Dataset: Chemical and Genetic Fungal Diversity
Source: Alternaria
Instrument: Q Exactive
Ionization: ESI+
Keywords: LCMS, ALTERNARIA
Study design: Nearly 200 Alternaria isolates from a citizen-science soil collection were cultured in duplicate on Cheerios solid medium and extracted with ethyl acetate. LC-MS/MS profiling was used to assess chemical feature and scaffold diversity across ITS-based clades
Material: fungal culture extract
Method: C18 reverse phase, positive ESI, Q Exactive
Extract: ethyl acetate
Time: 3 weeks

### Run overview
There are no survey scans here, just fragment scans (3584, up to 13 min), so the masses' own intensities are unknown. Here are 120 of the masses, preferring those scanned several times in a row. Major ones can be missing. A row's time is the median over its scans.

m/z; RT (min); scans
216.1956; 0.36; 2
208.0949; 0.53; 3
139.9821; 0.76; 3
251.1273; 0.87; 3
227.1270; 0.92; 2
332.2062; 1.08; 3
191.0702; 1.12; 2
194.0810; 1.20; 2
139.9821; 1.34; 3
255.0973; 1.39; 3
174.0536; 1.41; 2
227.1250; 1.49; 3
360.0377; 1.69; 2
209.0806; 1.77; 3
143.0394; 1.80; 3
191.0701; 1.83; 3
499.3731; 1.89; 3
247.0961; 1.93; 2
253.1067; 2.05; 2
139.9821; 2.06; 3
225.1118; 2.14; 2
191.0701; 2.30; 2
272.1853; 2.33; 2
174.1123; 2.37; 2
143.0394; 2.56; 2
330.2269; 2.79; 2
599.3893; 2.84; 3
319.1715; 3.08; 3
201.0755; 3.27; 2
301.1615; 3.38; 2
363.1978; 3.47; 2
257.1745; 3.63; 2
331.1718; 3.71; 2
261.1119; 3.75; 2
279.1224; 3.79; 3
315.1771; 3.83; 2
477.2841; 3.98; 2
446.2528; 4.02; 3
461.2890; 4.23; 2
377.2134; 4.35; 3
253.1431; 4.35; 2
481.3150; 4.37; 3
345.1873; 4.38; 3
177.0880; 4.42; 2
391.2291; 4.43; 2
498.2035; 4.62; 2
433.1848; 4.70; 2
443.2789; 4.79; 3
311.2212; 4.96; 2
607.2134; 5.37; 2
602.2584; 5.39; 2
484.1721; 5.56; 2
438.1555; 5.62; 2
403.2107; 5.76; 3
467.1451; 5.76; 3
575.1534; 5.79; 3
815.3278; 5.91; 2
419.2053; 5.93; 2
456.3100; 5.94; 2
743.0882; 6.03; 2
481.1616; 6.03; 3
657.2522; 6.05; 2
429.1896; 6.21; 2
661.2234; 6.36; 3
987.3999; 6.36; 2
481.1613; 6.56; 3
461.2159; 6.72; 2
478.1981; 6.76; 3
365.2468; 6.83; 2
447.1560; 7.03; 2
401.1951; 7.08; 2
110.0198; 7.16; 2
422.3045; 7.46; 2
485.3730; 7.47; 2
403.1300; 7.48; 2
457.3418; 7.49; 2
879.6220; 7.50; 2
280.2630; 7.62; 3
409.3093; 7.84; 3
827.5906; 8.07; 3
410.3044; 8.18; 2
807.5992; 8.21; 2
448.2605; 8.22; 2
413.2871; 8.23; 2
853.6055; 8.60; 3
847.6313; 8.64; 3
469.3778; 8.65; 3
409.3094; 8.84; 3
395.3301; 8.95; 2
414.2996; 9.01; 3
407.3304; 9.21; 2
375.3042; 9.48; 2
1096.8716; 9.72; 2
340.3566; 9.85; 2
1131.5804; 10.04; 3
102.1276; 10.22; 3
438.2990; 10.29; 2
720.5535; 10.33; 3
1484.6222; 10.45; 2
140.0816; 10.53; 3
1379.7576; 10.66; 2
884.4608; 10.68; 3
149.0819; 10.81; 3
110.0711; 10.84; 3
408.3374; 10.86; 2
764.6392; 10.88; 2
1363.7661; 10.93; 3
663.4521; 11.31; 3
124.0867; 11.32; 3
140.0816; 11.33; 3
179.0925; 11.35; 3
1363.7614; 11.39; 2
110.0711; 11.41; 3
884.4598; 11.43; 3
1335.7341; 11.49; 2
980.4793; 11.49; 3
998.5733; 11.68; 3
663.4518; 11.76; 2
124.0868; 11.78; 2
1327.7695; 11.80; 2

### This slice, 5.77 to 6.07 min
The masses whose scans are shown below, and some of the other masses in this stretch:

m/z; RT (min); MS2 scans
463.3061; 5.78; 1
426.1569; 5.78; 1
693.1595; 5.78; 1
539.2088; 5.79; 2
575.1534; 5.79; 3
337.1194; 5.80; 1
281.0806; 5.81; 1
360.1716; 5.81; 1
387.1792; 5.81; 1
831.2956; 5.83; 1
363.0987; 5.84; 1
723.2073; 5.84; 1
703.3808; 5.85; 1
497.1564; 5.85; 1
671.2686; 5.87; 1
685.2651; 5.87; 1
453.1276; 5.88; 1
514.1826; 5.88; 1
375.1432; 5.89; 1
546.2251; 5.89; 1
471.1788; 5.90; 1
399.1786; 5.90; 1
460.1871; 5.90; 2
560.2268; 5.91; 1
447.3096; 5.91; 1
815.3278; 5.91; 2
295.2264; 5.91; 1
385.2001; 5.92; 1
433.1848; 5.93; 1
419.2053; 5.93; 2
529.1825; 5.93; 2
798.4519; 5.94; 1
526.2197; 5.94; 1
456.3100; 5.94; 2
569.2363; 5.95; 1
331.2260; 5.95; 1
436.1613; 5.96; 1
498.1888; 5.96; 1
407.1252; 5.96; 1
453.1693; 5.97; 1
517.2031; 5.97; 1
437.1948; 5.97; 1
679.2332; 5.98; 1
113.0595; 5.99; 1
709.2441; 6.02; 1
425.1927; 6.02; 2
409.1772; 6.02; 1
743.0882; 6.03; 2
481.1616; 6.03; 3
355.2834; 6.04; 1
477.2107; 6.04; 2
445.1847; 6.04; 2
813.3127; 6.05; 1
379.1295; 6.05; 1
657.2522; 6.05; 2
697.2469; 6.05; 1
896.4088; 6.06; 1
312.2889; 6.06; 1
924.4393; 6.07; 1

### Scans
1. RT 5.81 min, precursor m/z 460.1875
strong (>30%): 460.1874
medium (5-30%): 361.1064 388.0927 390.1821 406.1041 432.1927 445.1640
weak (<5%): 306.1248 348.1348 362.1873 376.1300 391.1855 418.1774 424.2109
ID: Precursor loses CO to 432.1927, HCl to 424.2109, C2H2O to 418.1774.

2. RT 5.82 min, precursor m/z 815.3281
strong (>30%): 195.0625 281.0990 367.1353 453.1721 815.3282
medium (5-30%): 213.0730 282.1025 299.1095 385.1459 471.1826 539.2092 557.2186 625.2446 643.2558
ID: Likely CC(O)CC(=O)OC(C)CC(=O)OC(C)CC(=O)OC(C)CC(=O)OC(C)CC(=O)OC(C)CC(=O)OC(C)CC(=O)OC(C)CC(=O)OC(C)CC(=O)O (C36H56O19, [M+Na]+). Likely class: Carboxylic acids and derivatives.
Annotated peaks:
815.3282 precursor
643.2558 C28H44NaO15+ (loss of C8H12O4)
625.2446 C28H42NaO14+ (loss of C8H14O5)
557.2186 C24H38NaO13+
471.1826 C20H32NaO11+
453.1721 C20H30NaO10+
385.1459 C16H26NaO9+
367.1353 C16H24NaO8+
299.1095 C12H20NaO7+
281.0990 C12H18NaO6+
213.0730 C8H14NaO5+
195.0625 C8H12NaO4+
Chance of each structure for C36H56O19 [M+Na]+:
CC(O)CC(=O)OC(C)CC(=O)OC(C)CC(=O)OC(C)CC(=O)OC(C)CC(=O)OC(C)CC(=O)OC(C)CC(=O)OC(C)CC(=O)OC(C)CC(=O)O, p=79%
something else, p=21%

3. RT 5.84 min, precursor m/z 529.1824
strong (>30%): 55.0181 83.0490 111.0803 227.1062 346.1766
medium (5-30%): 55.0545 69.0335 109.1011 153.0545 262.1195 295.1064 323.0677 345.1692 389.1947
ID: Low-mass fragments fit 153.0545 C8H9O3+, 111.0803 C7H11O+, 109.1011 C8H13+, 83.0490 C5H7O+, 69.0335 C4H5O+, 55.0545 C4H7+, 55.0181 C3H3O+.

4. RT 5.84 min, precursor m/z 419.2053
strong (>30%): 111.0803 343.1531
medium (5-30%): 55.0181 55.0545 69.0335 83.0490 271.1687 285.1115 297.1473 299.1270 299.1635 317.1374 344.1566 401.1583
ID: Ion C23H31O7+, likely [M+H]+ of C23H30O7; structure open.
Annotated peaks:
343.1531 C20H23O5+ (loss of C3H8O2)
317.1374 C18H21O5+ (loss of C5H10O2)
299.1635 C19H23O3+ (loss of C4H8O4)
299.1270 C18H19O4+ (loss of C5H12O3)
297.1473 C19H21O3+ (loss of C4H10O4)
285.1115 C17H17O4+ (loss of C6H14O3)
271.1687 C18H23O2+ (loss of C5H8O5)
111.0803 C7H11O+
83.0490 C5H7O+
69.0335 C4H5O+
55.0545 C4H7+
55.0181 C3H3O+

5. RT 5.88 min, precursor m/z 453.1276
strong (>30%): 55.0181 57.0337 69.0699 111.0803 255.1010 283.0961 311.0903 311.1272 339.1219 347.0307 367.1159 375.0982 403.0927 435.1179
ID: Ranked ion formulas (unconfirmed): C23H21N2O8+ 0.42. Precursor loses H2O to 435.1179. Low-mass fragments fit 111.0803 C7H11O+, 69.0699 C5H9+, 57.0337 C3H5O+, 55.0181 C3H3O+.

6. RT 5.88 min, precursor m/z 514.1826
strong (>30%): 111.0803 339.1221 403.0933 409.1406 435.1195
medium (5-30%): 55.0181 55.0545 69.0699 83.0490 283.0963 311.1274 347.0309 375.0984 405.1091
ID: Ranked ion formulas (unconfirmed): C28H29NNaO7+ 0.24. Low-mass fragments fit 111.0803 C7H11O+, 83.0490 C5H7O+, 69.0699 C5H9+, 55.0545 C4H7+, 55.0181 C3H3O+.

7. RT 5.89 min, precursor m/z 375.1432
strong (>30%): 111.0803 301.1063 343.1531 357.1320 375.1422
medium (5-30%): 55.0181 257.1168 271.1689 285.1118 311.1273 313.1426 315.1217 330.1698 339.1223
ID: Ion C20H23O7+, likely [M+H]+ of C20H22O7; structure open.
Annotated peaks:
375.1422 precursor
357.1320 C20H21O6+ (loss of H2O)
339.1223 C20H19O5+ (loss of 2 H2O)
315.1217 C18H19O5+ (loss of C2H4O2)
313.1426 C19H21O4+ (loss of CH2O3)
311.1273 C19H19O4+ (loss of CH2O2 + H2O)
301.1063 C17H17O5+ (loss of C3H6O2)
285.1118 C17H17O4+ (loss of C3H6O3)
257.1168 C16H17O3+ (loss of C4H6O4)
111.0803 C7H11O+
55.0181 C3H3O+

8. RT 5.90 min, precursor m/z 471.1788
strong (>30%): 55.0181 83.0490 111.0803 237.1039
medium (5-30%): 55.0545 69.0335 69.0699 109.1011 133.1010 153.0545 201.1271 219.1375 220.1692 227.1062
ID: Low-mass fragments fit 153.0545 C8H9O3+, 133.1010 C10H13+, 111.0803 C7H11O+, 109.1011 C8H13+, 83.0490 C5H7O+, 69.0699 C5H9+, 69.0335 C4H5O+, 55.0545 C4H7+, 55.0181 C3H3O+.

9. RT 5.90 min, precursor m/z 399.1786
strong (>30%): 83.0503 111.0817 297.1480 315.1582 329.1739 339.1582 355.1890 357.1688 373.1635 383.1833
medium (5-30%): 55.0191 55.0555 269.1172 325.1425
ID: Precursor loses C2H2O to 357.1688, CO2 to 355.1890, C2H4O2 to 339.1582.

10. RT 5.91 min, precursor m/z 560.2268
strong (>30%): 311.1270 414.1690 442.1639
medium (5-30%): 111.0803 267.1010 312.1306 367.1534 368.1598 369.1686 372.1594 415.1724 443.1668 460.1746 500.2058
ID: Precursor loses C2H4O2 to 500.2058, C6H10O4 to 414.1690. Low-mass fragments fit 111.0803 C7H11O+.

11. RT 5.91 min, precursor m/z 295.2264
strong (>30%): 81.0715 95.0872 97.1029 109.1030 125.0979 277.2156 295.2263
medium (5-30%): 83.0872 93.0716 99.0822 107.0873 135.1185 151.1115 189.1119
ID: Composition C18H31O3+; not identified further. This scan alone may not settle the call. Much of the strong signal is not assigned to this ion.

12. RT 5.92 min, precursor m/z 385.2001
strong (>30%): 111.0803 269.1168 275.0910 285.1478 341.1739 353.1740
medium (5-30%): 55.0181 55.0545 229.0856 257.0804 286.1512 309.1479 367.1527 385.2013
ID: Ion C23H29O5+, likely [M+H]+ of C23H28O5; structure open.
Annotated peaks:
385.2013 precursor
353.1740 C22H25O4+ (loss of CH4O)
341.1739 C21H25O4+ (loss of C2H4O)
309.1479 C20H21O3+ (loss of C3H8O2)
285.1478 C18H21O3+ (loss of C5H8O2)
275.0910 C15H15O5+ (loss of C8H14)
269.1168 C17H17O3+ (loss of C6H12O2)
257.0804 C15H13O4+ (loss of C8H16O)
229.0856 C14H13O3+ (loss of C9H16O2)
111.0803 C7H11O+
55.0545 C4H7+
55.0181 C3H3O+

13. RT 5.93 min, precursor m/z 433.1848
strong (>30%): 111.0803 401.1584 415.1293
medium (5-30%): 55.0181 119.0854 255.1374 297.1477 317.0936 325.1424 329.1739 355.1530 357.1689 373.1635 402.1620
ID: Ion C23H29O8+, likely [M+H]+ of C23H28O8; structure open.
Annotated peaks:
401.1584 C22H25O7+ (loss of CH4O)
373.1635 C21H25O6+ (loss of C2H4O2)
357.1689 C21H25O5+ (loss of C2H4O3)
355.1530 C21H23O5+ (loss of C2H6O3)
329.1739 C20H25O4+ (loss of C3H4O4)
325.1424 C20H21O4+ (loss of C3H8O4)
297.1477 C19H21O3+ (loss of C4H8O5)
255.1374 C17H19O2+ (loss of C6H10O6)
119.0854 C9H11+
111.0803 C7H11O+
55.0181 C3H3O+

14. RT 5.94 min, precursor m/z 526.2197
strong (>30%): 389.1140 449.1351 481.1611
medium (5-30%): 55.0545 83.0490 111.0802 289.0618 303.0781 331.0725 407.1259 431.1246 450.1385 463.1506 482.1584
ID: Precursor loses C2H7N to 481.1611. Low-mass fragments fit 111.0802 C7H11O+, 83.0490 C5H7O+, 55.0545 C4H7+.

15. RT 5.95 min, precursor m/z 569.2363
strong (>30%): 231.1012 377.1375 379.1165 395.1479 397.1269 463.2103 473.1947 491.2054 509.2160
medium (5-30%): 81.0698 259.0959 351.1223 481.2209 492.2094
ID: Composition C31H37O10+; not identified further.
Annotated peaks:
509.2160 C29H33O8+ (loss of C2H4O2)
491.2054 C29H31O7+ (loss of C2H6O3)
481.2209 C28H33O7+ (loss of C3H4O3)
473.1947 C29H29O6+
463.2103 C28H31O6+ (loss of C3H6O4)
397.1269 C22H21O7+ (loss of C9H16O3)
395.1479 C23H23O6+ (loss of C8H14O4)
379.1165 C22H19O6+ (loss of C9H18O4)
377.1375 C23H21O5+ (loss of C8H16O5)
351.1223 C21H19O5+
259.0959 C15H15O4+
231.1012 C14H15O3+
81.0698 C6H9+

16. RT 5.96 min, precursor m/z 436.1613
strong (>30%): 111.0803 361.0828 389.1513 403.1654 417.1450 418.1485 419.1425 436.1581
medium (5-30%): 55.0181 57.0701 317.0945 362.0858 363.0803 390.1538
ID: C20H19FN9O2+ fits the precursor's mass; [M+H]+ of C20H18FN9O2. Structure not assigned.
Annotated peaks:
417.1450 C20H16FN9O+•
389.1513 C19H16FN9+•
317.0945 C17H10FN6+ (loss of C3H9N3O2)
111.0803 C7H11O+
57.0701 C4H9+
55.0181 C3H3O+

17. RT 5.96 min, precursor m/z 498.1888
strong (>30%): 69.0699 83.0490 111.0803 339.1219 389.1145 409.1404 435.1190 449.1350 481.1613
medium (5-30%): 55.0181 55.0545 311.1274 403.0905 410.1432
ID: Composition C24H33ClNO8+; not identified further.
Annotated peaks:
481.1613 C24H30ClO8+ (loss of NH3)
449.1350 C23H26ClO7+
435.1190 C22H24ClO7+
409.1404 C21H26ClO6+ (loss of C3H7NO2)
389.1145 C21H22ClO5+
339.1219 C17H22ClNO4+•
311.1274 C16H22ClNO3+•
111.0803 C7H11O+
83.0490 C5H7O+
69.0699 C5H9+
55.0545 C4H7+
55.0181 C3H3O+

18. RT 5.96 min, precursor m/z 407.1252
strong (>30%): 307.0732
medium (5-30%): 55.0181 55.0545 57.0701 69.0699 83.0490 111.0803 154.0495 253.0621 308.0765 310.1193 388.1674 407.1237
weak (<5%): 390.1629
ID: Low-mass fragments fit 154.0495 C7H8NO3+, 111.0803 C7H11O+, 83.0490 C5H7O+, 69.0699 C5H9+, 57.0701 C4H9+, 55.0545 C4H7+, 55.0181 C3H3O+.

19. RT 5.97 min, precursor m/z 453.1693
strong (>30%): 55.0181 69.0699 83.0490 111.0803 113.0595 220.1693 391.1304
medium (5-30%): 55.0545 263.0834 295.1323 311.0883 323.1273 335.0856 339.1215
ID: Ranked ion formulas (unconfirmed): C21H29N2O7S+ 0.14. Low-mass fragments fit 113.0595 C6H9O2+, 111.0803 C7H11O+, 83.0490 C5H7O+, 69.0699 C5H9+, 55.0545 C4H7+, 55.0181 C3H3O+.

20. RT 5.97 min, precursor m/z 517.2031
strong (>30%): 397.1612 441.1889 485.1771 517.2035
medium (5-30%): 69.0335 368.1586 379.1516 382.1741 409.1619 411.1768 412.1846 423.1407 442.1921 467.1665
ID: Ion C25H34NaO10+, likely [M+Na]+ of C25H34O10; structure open.
Annotated peaks:
517.2035 precursor
485.1771 C24H30NaO9+ (loss of CH4O)
412.1846 C22H29NaO6+•
411.1768 C22H28NaO6+ (loss of C3H6O4)
409.1619 C22H26NaO6+ (loss of C3H8O4)
397.1612 C21H26NaO6+ (loss of C4H8O4)
382.1741 C21H27NaO5+•
379.1516 C21H24NaO5+ (loss of C4H10O5)
368.1586 C20H25NaO5+•
69.0335 C4H5O+

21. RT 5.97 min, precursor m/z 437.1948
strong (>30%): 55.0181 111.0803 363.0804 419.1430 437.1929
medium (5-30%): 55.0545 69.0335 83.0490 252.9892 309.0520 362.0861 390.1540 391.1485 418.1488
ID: Ion formula probably C24H30NaO6+. This scan alone may not settle the call.

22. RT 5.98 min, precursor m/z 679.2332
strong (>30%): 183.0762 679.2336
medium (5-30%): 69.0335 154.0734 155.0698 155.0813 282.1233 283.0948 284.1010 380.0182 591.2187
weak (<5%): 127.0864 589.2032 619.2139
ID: Ion C34H40NaO13+, likely [M+Na]+ of C34H40O13; structure open. This ion alone may not settle the call.
Annotated peaks:
679.2336 precursor
619.2139 C32H36NaO11+ (loss of C2H4O2)
591.2187 C31H36NaO10+ (loss of C3H4O3)
589.2032 C31H34NaO10+ (loss of C3H6O3)
283.0948 C15H16NaO4+
282.1233 C16H19NaO3+•
155.0698 C8H11O3+
69.0335 C4H5O+

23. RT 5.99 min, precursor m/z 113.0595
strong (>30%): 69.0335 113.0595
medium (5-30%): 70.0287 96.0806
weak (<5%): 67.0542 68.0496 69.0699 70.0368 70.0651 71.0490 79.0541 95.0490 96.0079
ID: [M+H-H2O]+ of C6H10O3; best candidate, uncertain: (Hydroxyethyl)methacrylate, C=C(C)C(=O)OCCO.
Annotated peaks:
113.0595 precursor
95.0490 C6H7O+ (loss of H2O)
69.0699 C5H9+ (loss of CO2)
69.0335 C4H5O+ (loss of C2H4O)
67.0542 C5H7+ (loss of CH2O2)
Chance of each structure for C6H10O3 [M+H-H2O]+:
(Hydroxyethyl)methacrylate, C=C(C)C(=O)OCCO, p=67%
something else, p=33%

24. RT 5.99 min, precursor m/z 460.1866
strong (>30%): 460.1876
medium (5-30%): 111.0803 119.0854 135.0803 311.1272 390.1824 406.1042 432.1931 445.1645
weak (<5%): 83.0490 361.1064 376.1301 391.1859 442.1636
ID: Precursor loses CO to 432.1931. Low-mass fragments fit 135.0803 C9H11O+, 119.0854 C9H11+, 111.0803 C7H11O+, 83.0490 C5H7O+.

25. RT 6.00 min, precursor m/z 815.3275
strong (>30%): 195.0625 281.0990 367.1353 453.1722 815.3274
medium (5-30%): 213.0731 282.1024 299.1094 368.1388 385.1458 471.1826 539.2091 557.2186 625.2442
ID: Likely CC(O)CC(=O)OC(C)CC(=O)OC(C)CC(=O)OC(C)CC(=O)OC(C)CC(=O)OC(C)CC(=O)OC(C)CC(=O)OC(C)CC(=O)OC(C)CC(=O)O (C36H56O19, [M+Na]+). Likely class: Carboxylic acids and derivatives.
Annotated peaks:
815.3274 precursor
625.2442 C28H42NaO14+ (loss of C8H14O5)
557.2186 C24H38NaO13+
539.2091 C24H36NaO12+
471.1826 C20H32NaO11+
453.1722 C20H30NaO10+
385.1458 C16H26NaO9+
367.1353 C16H24NaO8+
299.1094 C12H20NaO7+
281.0990 C12H18NaO6+
213.0731 C8H14NaO5+
195.0625 C8H12NaO4+
Chance of each structure for C36H56O19 [M+Na]+:
CC(O)CC(=O)OC(C)CC(=O)OC(C)CC(=O)OC(C)CC(=O)OC(C)CC(=O)OC(C)CC(=O)OC(C)CC(=O)OC(C)CC(=O)OC(C)CC(=O)O, p=78%
something else, p=22%

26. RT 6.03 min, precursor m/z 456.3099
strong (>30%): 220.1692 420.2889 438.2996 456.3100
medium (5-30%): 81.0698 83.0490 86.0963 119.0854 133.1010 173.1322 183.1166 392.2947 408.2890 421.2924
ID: Composition C28H42NO4+; not identified further.
Annotated peaks:
456.3100 precursor
438.2996 C28H40NO3+ (loss of H2O)
420.2889 C28H38NO2+ (loss of 2 H2O)
408.2890 C27H38NO2+ (loss of CH4O2)
392.2947 C27H38NO+ (loss of CH2O2 + H2O)
220.1692 C14H22NO+
183.1166 C14H15+
173.1322 C13H17+
133.1010 C10H13+
119.0854 C9H11+
86.0963 C5H12N+
83.0490 C5H7O+
81.0698 C6H9+

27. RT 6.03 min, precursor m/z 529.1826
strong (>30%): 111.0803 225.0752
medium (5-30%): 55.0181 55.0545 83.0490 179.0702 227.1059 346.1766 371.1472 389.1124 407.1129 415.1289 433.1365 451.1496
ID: Low-mass fragments fit 111.0803 C7H11O+, 83.0490 C5H7O+, 55.0545 C4H7+, 55.0181 C3H3O+.

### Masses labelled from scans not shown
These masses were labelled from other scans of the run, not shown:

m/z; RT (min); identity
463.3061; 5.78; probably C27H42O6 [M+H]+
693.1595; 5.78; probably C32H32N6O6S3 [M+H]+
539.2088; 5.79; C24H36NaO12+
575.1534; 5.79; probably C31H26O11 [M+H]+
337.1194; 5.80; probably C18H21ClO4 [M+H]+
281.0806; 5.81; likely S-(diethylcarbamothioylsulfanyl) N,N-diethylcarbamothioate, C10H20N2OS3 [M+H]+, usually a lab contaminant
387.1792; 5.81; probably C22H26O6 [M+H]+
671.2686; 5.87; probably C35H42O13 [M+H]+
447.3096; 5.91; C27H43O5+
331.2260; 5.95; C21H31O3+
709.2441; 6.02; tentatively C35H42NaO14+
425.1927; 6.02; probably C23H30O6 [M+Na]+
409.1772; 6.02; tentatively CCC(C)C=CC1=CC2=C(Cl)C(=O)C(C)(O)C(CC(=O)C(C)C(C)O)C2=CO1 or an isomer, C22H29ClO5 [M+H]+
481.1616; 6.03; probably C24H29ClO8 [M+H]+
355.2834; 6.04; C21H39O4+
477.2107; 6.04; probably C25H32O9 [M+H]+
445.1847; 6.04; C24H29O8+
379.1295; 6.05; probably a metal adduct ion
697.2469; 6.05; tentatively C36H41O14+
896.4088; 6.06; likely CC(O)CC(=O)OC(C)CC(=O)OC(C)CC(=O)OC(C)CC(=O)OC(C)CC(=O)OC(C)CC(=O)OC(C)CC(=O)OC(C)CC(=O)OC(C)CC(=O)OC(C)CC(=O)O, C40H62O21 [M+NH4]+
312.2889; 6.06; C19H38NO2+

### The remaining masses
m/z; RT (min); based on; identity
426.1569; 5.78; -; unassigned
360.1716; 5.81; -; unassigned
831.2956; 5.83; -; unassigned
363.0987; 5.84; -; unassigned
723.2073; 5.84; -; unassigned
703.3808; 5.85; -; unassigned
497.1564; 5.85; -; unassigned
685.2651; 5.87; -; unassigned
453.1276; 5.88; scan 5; unassigned
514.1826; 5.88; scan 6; unassigned
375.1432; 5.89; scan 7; probably C20H22O7 [M+H]+
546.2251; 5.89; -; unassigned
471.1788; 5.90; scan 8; unassigned
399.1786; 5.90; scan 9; unassigned
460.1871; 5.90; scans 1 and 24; unassigned
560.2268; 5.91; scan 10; unassigned
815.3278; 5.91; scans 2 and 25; likely CC(O)CC(=O)OC(C)CC(=O)OC(C)CC(=O)OC(C)CC(=O)OC(C)CC(=O)OC(C)CC(=O)OC(C)CC(=O)OC(C)CC(=O)OC(C)CC(=O)O, C36H56O19 [M+Na]+, usually a lab contaminant
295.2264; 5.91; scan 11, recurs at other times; probably C18H31O3+ (the spectrum may be mixed) (perhaps background, or a peak's tail)
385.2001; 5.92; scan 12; probably C23H28O5 [M+H]+
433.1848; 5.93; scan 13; probably C23H28O8 [M+H]+
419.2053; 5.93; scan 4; probably C23H30O7 [M+H]+
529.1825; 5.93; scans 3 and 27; unassigned
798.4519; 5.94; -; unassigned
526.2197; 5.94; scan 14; unassigned
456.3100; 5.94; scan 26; C28H42NO4+
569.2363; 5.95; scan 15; C31H37O10+
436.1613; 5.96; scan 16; probably C20H18FN9O2 [M+H]+
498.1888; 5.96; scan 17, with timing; probably [M+NH4]+ of the molecule that gives 481.1616 (C24H29ClO8)
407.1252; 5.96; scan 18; unassigned
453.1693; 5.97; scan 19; unassigned
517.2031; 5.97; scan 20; probably C25H34O10 [M+Na]+
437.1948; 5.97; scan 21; tentatively C24H30NaO6+
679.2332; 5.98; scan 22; probably C34H40O13 [M+Na]+
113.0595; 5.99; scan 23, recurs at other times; tentatively (Hydroxyethyl)methacrylate, C6H10O3 [M+H-H2O]+, usually a lab contaminant (perhaps background, or a peak's tail)
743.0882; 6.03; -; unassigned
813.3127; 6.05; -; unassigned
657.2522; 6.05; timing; probably [M+H]+ of the molecule that gives 679.2332 (C34H40O13)
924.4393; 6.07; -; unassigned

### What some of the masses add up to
- At 5.98 min, 2 masses probably come from one molecule, C34H40O13: 679.2332 [M+Na]+ and 657.2522 [M+H]+.
- At 6.03 min, 2 masses probably come from one molecule, C24H29ClO8: 481.1616 [M+H]+ and 498.1888 [M+NH4]+.